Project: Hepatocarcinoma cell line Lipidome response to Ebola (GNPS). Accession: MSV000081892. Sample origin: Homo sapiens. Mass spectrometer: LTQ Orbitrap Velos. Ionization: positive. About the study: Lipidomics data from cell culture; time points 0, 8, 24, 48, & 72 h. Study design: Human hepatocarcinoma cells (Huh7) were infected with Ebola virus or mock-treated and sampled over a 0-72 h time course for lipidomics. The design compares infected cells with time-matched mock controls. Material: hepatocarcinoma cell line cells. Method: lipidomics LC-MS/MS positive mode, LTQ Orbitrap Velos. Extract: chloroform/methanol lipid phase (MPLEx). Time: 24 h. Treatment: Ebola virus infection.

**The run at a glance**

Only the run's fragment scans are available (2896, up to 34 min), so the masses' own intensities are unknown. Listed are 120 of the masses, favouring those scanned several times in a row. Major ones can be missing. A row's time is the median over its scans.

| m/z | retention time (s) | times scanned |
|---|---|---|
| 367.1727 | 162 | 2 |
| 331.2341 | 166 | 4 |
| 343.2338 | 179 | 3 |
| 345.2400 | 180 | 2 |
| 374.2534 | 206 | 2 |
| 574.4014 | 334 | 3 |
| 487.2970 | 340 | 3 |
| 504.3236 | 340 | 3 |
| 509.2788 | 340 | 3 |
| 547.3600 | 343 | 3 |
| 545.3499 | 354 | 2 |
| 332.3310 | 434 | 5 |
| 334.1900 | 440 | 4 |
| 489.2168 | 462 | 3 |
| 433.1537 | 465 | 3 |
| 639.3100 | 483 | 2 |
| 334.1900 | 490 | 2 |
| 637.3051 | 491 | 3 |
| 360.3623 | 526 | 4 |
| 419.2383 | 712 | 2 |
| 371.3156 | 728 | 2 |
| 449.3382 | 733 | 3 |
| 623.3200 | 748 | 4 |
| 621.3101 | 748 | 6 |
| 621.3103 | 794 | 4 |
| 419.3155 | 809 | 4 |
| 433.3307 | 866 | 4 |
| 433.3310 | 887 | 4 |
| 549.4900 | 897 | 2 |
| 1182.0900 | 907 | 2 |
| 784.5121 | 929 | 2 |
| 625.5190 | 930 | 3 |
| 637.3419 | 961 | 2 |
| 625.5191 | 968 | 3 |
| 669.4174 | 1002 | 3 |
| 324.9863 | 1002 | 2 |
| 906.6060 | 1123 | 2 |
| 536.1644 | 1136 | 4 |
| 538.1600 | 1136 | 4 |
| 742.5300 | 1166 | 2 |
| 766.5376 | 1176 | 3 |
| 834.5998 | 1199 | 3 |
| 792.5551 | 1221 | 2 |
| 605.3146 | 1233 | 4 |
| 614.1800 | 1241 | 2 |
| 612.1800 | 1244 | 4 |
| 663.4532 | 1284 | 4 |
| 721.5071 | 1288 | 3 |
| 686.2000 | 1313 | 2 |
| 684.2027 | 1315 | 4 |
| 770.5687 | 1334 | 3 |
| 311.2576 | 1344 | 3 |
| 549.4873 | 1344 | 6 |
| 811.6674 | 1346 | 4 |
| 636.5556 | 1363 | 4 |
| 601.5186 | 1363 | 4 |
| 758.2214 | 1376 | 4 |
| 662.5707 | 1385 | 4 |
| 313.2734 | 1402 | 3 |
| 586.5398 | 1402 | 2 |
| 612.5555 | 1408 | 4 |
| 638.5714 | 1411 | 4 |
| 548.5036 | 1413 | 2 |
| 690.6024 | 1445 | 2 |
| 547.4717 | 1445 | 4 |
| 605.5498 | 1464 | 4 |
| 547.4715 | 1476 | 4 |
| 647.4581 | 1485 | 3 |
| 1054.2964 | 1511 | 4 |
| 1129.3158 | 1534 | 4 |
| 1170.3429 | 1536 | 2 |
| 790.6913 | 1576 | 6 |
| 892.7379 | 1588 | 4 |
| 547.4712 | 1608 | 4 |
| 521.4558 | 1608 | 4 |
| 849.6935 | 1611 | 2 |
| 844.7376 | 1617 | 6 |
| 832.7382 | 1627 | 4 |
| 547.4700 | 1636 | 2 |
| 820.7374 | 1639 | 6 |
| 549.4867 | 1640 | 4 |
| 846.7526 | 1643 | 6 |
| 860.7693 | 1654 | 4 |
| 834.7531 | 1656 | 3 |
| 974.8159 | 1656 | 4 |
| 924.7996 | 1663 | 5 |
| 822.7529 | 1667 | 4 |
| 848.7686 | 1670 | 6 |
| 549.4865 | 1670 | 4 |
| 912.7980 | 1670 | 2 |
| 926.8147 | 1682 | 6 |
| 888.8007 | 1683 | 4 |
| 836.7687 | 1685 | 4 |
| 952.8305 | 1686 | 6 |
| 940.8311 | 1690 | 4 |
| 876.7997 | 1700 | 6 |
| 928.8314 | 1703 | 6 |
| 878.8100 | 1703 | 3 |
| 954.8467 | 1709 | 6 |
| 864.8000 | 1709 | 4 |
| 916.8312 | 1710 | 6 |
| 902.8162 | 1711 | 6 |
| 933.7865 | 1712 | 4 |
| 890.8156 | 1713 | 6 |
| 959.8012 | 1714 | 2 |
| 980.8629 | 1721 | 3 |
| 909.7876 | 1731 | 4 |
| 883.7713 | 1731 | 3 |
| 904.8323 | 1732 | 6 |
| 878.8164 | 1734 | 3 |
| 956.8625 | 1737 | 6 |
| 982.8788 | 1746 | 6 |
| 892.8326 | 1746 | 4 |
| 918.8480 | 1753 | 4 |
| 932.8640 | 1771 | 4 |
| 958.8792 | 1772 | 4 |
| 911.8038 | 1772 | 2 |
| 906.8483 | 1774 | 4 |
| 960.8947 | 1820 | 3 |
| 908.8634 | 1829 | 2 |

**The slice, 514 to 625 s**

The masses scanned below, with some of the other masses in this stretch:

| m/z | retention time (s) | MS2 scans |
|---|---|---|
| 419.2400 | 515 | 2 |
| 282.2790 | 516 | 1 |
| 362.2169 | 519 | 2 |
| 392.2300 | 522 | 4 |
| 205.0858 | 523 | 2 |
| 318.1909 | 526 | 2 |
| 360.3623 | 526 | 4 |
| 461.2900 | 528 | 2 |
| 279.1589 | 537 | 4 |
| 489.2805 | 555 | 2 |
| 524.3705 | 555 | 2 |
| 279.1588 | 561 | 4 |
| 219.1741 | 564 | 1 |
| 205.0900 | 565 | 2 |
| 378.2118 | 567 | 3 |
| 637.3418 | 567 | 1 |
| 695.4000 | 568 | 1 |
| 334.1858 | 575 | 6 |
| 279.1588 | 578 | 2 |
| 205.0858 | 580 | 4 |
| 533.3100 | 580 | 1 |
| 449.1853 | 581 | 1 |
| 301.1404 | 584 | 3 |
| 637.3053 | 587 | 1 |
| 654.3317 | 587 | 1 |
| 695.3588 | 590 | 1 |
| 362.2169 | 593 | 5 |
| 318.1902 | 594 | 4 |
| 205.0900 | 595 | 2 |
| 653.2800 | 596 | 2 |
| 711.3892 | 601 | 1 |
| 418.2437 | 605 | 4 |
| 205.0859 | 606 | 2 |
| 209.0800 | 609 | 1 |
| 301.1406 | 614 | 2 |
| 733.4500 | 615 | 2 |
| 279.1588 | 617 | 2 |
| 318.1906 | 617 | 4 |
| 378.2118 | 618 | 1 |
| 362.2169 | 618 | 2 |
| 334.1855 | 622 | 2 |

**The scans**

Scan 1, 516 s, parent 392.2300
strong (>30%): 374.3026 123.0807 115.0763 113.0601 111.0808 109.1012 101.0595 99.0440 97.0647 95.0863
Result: Low-mass fragments fit 123.0807 C8H11O+, 113.0601 C6H9O2+, 111.0808 C7H11O+, 109.1012 C8H13+, 101.0595 C5H9O2+, 99.0440 C5H7O2+, 97.0647 C6H9O+.

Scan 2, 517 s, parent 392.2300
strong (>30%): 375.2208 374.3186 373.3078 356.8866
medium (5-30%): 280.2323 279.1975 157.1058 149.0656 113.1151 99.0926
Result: No confident match or formula.

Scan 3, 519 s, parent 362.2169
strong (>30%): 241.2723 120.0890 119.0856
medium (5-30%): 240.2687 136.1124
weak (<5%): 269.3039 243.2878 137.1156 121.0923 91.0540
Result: Low-mass fragments fit 136.1124 C9H14N+, 119.0856 C9H11+.

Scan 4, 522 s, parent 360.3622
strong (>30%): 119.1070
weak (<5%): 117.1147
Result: Best ion formula, uncertain: C25H46N+. Some main peaks are unassigned, so the spectrum may be mixed.

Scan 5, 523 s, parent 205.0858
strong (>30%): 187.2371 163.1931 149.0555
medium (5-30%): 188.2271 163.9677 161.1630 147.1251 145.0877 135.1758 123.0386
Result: Best ion formula, uncertain: C12H13O3+. This scan alone may not settle the call. Some main peaks are unassigned, so the spectrum may be mixed.

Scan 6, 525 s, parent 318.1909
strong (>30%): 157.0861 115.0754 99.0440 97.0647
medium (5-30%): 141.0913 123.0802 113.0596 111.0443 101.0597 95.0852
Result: C15H28NO6+; most likely C15H24O6 as [M+NH4]+. No structure assigned. Confidence 0.88.
Assigned peaks: m/z 157.0861 C8H13O3+; m/z 141.0913 C8H13O2+; m/z 123.0802 C8H11O+; m/z 115.0754 C6H11O2+; m/z 113.0596 C6H9O2+; m/z 111.0443 C6H7O2+; m/z 101.0597 C5H9O2+; m/z 99.0440 C5H7O2+; m/z 97.0647 C6H9O+; m/z 95.0852 C7H11+
Structure candidates for C15H24O6 [M+NH4]+, most likely first: CC=COC1C(C2COC(C)(C)O2)OC2OC(C)(C)OC21 (0.11); something else (0.89)

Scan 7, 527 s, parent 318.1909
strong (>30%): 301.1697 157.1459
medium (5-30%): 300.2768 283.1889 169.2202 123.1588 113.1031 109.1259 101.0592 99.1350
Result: The ion is C15H28NO6+. This scan alone may not settle the call. Some main peaks are unassigned, so the spectrum may be mixed.

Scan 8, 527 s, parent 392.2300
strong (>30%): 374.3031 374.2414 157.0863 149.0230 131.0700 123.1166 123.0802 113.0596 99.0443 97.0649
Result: Low-mass fragments fit 157.0863 C8H13O3+, 123.1166 C9H15+, 113.0596 C6H9O2+, 99.0443 C5H7O2+, 97.0649 C6H9O+.

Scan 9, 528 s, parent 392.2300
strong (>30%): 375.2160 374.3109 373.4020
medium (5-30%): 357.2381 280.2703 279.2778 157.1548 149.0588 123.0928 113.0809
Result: Unassigned.

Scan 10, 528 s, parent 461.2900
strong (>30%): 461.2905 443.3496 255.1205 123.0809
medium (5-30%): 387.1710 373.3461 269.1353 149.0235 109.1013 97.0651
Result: Low-mass fragments fit 123.0809 C8H11O+, 109.1013 C8H13+, 97.0651 C6H9O+.

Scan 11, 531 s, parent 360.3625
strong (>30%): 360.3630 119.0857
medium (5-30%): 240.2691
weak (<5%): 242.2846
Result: [M]+ of C25H46N; a weak lead is (4-ethylphenyl)methyl-dimethyl-tetradecylazanium, CCCCCCCCCCCCCC[N+](C)(C)Cc1ccc(CC)cc1 or something close to it. Confidence 0.62. Likely class: Benzene and substituted derivatives.
Assigned peaks: m/z 360.3630 C25H46N+ precursor; m/z 242.2846 C16H36N+; m/z 240.2691 C16H34N+; m/z 119.0857 C9H11+

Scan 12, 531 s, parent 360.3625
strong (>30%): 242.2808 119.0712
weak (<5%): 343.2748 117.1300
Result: The ion is C25H46N+. This scan alone may not settle the call. Some main peaks are unassigned, so the spectrum may be mixed.

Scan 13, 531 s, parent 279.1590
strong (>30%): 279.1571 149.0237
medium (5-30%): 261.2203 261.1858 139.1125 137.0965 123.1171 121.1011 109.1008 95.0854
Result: C16H23O4+; most likely C16H22O4 as [M+H]+. No structure assigned. Confidence 1.00. Likely class: Benzene and substituted derivatives.
Assigned peaks: m/z 279.1571 C16H23O4+ precursor; m/z 149.0237 C8H5O3+; m/z 139.1125 C9H15O+; m/z 137.0965 C9H13O+; m/z 123.1171 C9H15+; m/z 121.1011 C9H13+; m/z 109.1008 C8H13+; m/z 95.0854 C7H11+
Structure candidates for C16H22O4 [M+H]+, most likely first: Dibutyl phthalate, CCCCOC(=O)c1ccccc1C(=O)OCCCC (0.20); Octyl hydrogen phthalate, CCCCCCCCOC(=O)c1ccccc1C(=O)O (0.07); MEHP, CCCCC(CC)COC(=O)c1ccccc1C(=O)O (0.06); Diisobutyl phthalate, CC(C)COC(=O)c1ccccc1C(=O)OCC(C)C (0.05); 2-octan-2-yloxycarbonylbenzoic acid, CCCCCCC(C)OC(=O)c1ccccc1C(=O)O (0.03); something else (0.59)

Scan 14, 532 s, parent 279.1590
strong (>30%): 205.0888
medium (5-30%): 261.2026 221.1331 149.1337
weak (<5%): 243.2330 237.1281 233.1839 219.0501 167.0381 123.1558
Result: The ion is C16H23O4+. This scan alone may not settle the call. Some main peaks are unassigned, so the spectrum may be mixed.

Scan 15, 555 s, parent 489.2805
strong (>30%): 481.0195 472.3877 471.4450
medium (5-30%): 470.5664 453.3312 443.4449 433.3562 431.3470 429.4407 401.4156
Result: Best ion formula, uncertain: C26H42NaO7+. This scan alone may not settle the call. Some main peaks are unassigned, so the spectrum may be mixed.

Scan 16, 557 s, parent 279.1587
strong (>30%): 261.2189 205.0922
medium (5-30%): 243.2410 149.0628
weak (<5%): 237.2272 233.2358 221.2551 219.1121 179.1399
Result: The ion is C16H23O4+. This scan alone may not settle the call. Some main peaks are unassigned, so the spectrum may be mixed.

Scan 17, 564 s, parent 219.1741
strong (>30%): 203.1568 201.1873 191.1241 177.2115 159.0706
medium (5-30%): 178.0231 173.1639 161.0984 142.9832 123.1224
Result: Best ion formula, uncertain: C15H23O+. This scan alone may not settle the call. Some main peaks are unassigned, so the spectrum may be mixed.

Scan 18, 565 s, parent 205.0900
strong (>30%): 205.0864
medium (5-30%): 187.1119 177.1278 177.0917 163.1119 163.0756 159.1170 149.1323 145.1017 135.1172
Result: No confident match or formula.

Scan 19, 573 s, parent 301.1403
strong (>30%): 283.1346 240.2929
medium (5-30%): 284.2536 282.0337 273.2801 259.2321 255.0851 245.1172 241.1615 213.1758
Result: Best ion formula, uncertain: C16H22NaO4+. This scan alone may not settle the call. Some main peaks are unassigned, so the spectrum may be mixed.

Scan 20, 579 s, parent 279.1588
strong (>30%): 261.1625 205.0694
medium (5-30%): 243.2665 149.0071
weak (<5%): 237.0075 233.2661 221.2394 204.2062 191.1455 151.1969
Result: The ion is C16H23O4+. This scan alone may not settle the call. Some main peaks are unassigned, so the spectrum may be mixed.

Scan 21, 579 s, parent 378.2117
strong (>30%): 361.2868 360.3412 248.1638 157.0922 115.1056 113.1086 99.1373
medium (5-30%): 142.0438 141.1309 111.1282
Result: No confident match or formula.

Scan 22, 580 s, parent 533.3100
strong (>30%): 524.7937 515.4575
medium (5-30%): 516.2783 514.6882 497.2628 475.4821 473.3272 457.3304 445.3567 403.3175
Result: Best ion formula, uncertain: C30H45O8+. This scan alone may not settle the call. Some main peaks are unassigned, so the spectrum may be mixed.

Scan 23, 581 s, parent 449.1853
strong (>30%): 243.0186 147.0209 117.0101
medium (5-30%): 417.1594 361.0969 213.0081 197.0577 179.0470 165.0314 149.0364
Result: Best ion formula, uncertain: C20H35O7P2+. Confidence 0.58.
Assigned peaks: m/z 417.1594 C19H31O6P2+ loss of CH4O; m/z 361.0969 C15H23O6P2+ loss of C5H12O; m/z 243.0186 C6H13O6P2+; m/z 213.0081 C5H11O5P2+; m/z 179.0470 C6H12O4P+; m/z 165.0314 C5H10O4P+; m/z 149.0364 C5H10O3P+; m/z 147.0209 C5H8O3P+

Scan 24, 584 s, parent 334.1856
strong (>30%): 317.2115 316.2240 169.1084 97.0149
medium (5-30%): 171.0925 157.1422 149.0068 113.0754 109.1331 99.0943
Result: Low-mass fragments fit 169.1084 C7H13N4O+.

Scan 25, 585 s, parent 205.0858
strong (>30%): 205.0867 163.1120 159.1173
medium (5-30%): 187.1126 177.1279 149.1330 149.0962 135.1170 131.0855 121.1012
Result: Best ion formula, uncertain: C12H13O3+. This scan alone may not settle the call.

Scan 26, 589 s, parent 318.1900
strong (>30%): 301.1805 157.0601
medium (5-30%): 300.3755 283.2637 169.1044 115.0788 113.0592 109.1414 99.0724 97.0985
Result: The ion is C15H28NO6+. This scan alone may not settle the call. Some main peaks are unassigned, so the spectrum may be mixed.

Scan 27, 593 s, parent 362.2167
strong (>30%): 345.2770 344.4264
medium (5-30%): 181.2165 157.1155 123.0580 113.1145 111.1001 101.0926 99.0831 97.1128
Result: The ion is C17H32NO7+. This scan alone may not settle the call. Some main peaks are unassigned, so the spectrum may be mixed.

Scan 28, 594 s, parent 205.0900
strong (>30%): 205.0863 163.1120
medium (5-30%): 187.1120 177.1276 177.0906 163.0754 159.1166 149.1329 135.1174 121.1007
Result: Low-mass fragments fit 159.1166 C12H15+.

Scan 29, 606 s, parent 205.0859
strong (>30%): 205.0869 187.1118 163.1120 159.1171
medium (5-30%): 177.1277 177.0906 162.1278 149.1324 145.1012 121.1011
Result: Best ion formula, uncertain: C12H13O3+. This scan alone may not settle the call.

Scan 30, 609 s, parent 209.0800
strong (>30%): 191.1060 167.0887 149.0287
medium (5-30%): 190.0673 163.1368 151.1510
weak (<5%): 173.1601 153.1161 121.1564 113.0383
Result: Best ion formula, uncertain: C11H13O4+. This scan alone may not settle the call. Some main peaks are unassigned, so the spectrum may be mixed.

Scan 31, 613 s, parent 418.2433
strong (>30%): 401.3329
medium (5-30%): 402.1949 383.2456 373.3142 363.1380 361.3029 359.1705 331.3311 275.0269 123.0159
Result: Best ion formula, uncertain: C20H36NO8+. This scan alone may not settle the call. Some main peaks are unassigned, so the spectrum may be mixed.

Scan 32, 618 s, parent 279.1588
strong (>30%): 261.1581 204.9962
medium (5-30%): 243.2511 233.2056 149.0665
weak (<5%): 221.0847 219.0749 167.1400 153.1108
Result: The ion is C16H23O4+. This scan alone may not settle the call. Some main peaks are unassigned, so the spectrum may be mixed.

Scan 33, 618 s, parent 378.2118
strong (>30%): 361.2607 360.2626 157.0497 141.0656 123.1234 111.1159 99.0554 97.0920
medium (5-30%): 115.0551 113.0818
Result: Low-mass fragments fit 157.0497 C7H9O4+, 141.0656 C6H9N2O2+, 113.0818 C4H9N4+, 99.0554 C4H7N2O+.

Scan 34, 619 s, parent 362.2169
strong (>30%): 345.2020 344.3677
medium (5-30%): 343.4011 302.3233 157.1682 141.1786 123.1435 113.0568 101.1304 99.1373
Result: The ion is C17H32NO7+. This scan alone may not settle the call. Some main peaks are unassigned, so the spectrum may be mixed.

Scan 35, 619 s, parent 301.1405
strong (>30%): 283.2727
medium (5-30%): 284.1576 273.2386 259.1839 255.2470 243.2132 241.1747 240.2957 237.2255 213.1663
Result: Best ion formula, uncertain: C16H22NaO4+. This scan alone may not settle the call. Some main peaks are unassigned, so the spectrum may be mixed.

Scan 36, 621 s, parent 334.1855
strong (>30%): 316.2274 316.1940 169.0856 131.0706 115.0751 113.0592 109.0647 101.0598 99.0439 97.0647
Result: C15H28NO7+; most likely C15H24O7 as [M+NH4]+. No structure assigned. This scan alone may not settle the call. Confidence 0.73.
Assigned peaks: m/z 169.0856 C9H13O3+; m/z 131.0706 C6H11O3+; m/z 115.0751 C6H11O2+; m/z 113.0592 C6H9O2+; m/z 109.0647 C7H9O+; m/z 101.0598 C5H9O2+; m/z 99.0439 C5H7O2+; m/z 97.0647 C6H9O+

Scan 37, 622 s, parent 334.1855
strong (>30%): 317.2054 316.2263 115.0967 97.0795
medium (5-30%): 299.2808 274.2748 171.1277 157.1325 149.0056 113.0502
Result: The ion is C15H28NO7+. This scan alone may not settle the call. Some main peaks are unassigned, so the spectrum may be mixed.

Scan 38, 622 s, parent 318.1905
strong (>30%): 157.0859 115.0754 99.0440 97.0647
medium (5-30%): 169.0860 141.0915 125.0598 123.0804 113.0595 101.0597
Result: C15H28NO6+; most likely C15H24O6 as [M+NH4]+. No structure assigned. Confidence 0.87.
Assigned peaks: m/z 169.0860 C9H13O3+; m/z 157.0859 C8H13O3+; m/z 141.0915 C8H13O2+; m/z 125.0598 C7H9O2+; m/z 123.0804 C8H11O+; m/z 115.0754 C6H11O2+; m/z 113.0595 C6H9O2+; m/z 101.0597 C5H9O2+; m/z 99.0440 C5H7O2+; m/z 97.0647 C6H9O+
Structure candidates for C15H24O6 [M+NH4]+, most likely first: CC=COC1C(C2COC(C)(C)O2)OC2OC(C)(C)OC21 (0.11); something else (0.89)

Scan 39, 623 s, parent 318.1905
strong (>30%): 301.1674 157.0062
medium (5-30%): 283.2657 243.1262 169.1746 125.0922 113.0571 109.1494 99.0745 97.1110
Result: The ion is C15H28NO6+. This scan alone may not settle the call.

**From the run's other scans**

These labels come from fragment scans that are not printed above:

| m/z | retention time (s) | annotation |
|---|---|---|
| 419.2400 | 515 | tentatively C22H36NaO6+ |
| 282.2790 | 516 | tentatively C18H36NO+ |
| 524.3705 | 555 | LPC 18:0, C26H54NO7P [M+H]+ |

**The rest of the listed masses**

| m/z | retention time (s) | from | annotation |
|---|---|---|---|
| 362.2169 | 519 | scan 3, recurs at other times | unassigned (perhaps background, or a peak's tail) |
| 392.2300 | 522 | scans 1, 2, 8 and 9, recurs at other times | unassigned (perhaps background, or a peak's tail) |
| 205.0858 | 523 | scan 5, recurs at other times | tentatively C12H13O3+ (the spectrum may be mixed) (perhaps background, or a peak's tail) |
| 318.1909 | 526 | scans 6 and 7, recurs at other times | probably C15H24O6 [M+NH4]+ (perhaps background, or a peak's tail) |
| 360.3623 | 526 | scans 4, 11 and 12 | tentatively (4-ethylphenyl)methyl-dimethyl-tetradecylazanium or an isomer, C25H46N [M]+, usually a lab contaminant |
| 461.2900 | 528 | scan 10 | unassigned |
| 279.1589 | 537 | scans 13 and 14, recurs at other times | probably C16H22O4 [M+H]+ (perhaps background, or a peak's tail) |
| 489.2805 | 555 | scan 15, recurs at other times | tentatively C26H42NaO7+ (the spectrum may be mixed) (perhaps background, or a peak's tail) |
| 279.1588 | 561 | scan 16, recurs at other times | probably C16H23O4+ (the spectrum may be mixed) (perhaps background, or a peak's tail) |
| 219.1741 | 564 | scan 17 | tentatively C15H23O+ (the spectrum may be mixed) |
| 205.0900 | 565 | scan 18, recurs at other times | unassigned (perhaps background, or a peak's tail) |
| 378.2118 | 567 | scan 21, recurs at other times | unassigned (perhaps background, or a peak's tail) |
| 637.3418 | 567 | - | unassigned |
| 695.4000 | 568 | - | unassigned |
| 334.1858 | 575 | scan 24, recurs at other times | unassigned (perhaps background, or a peak's tail) |
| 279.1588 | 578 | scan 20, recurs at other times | probably C16H23O4+ (the spectrum may be mixed) (perhaps background, or a peak's tail) |
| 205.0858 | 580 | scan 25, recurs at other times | tentatively C12H13O3+ (perhaps background, or a peak's tail) |
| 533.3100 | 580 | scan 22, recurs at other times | tentatively C30H45O8+ (the spectrum may be mixed) (perhaps background, or a peak's tail) |
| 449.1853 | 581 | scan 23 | tentatively C20H35O7P2+ |
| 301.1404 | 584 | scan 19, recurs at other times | tentatively C16H22NaO4+ (the spectrum may be mixed) (perhaps background, or a peak's tail) |
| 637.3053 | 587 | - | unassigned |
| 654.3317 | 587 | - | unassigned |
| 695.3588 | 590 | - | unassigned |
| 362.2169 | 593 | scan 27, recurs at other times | probably C17H32NO7+ (the spectrum may be mixed) (perhaps background, or a peak's tail) |
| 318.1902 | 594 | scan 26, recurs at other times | probably C15H28NO6+ (the spectrum may be mixed) (perhaps background, or a peak's tail) |
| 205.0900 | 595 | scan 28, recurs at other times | unassigned (perhaps background, or a peak's tail) |
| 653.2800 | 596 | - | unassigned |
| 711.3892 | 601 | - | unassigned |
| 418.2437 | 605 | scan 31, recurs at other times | tentatively C20H36NO8+ (the spectrum may be mixed) (perhaps background, or a peak's tail) |
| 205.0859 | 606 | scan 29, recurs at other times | tentatively C12H13O3+ (perhaps background, or a peak's tail) |
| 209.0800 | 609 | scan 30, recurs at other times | tentatively C11H13O4+ (the spectrum may be mixed) (perhaps background, or a peak's tail) |
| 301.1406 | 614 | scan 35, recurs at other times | tentatively C16H22NaO4+ (the spectrum may be mixed) (perhaps background, or a peak's tail) |
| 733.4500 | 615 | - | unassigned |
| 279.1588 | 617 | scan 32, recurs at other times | probably C16H23O4+ (the spectrum may be mixed) (perhaps background, or a peak's tail) |
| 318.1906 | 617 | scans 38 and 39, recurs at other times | probably C15H24O6 [M+NH4]+ (perhaps background, or a peak's tail) |
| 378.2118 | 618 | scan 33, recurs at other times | unassigned (perhaps background, or a peak's tail) |
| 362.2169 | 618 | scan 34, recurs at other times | probably C17H32NO7+ (the spectrum may be mixed) (perhaps background, or a peak's tail) |
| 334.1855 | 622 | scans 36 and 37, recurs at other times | probably C15H24O7 [M+NH4]+ (perhaps background, or a peak's tail) |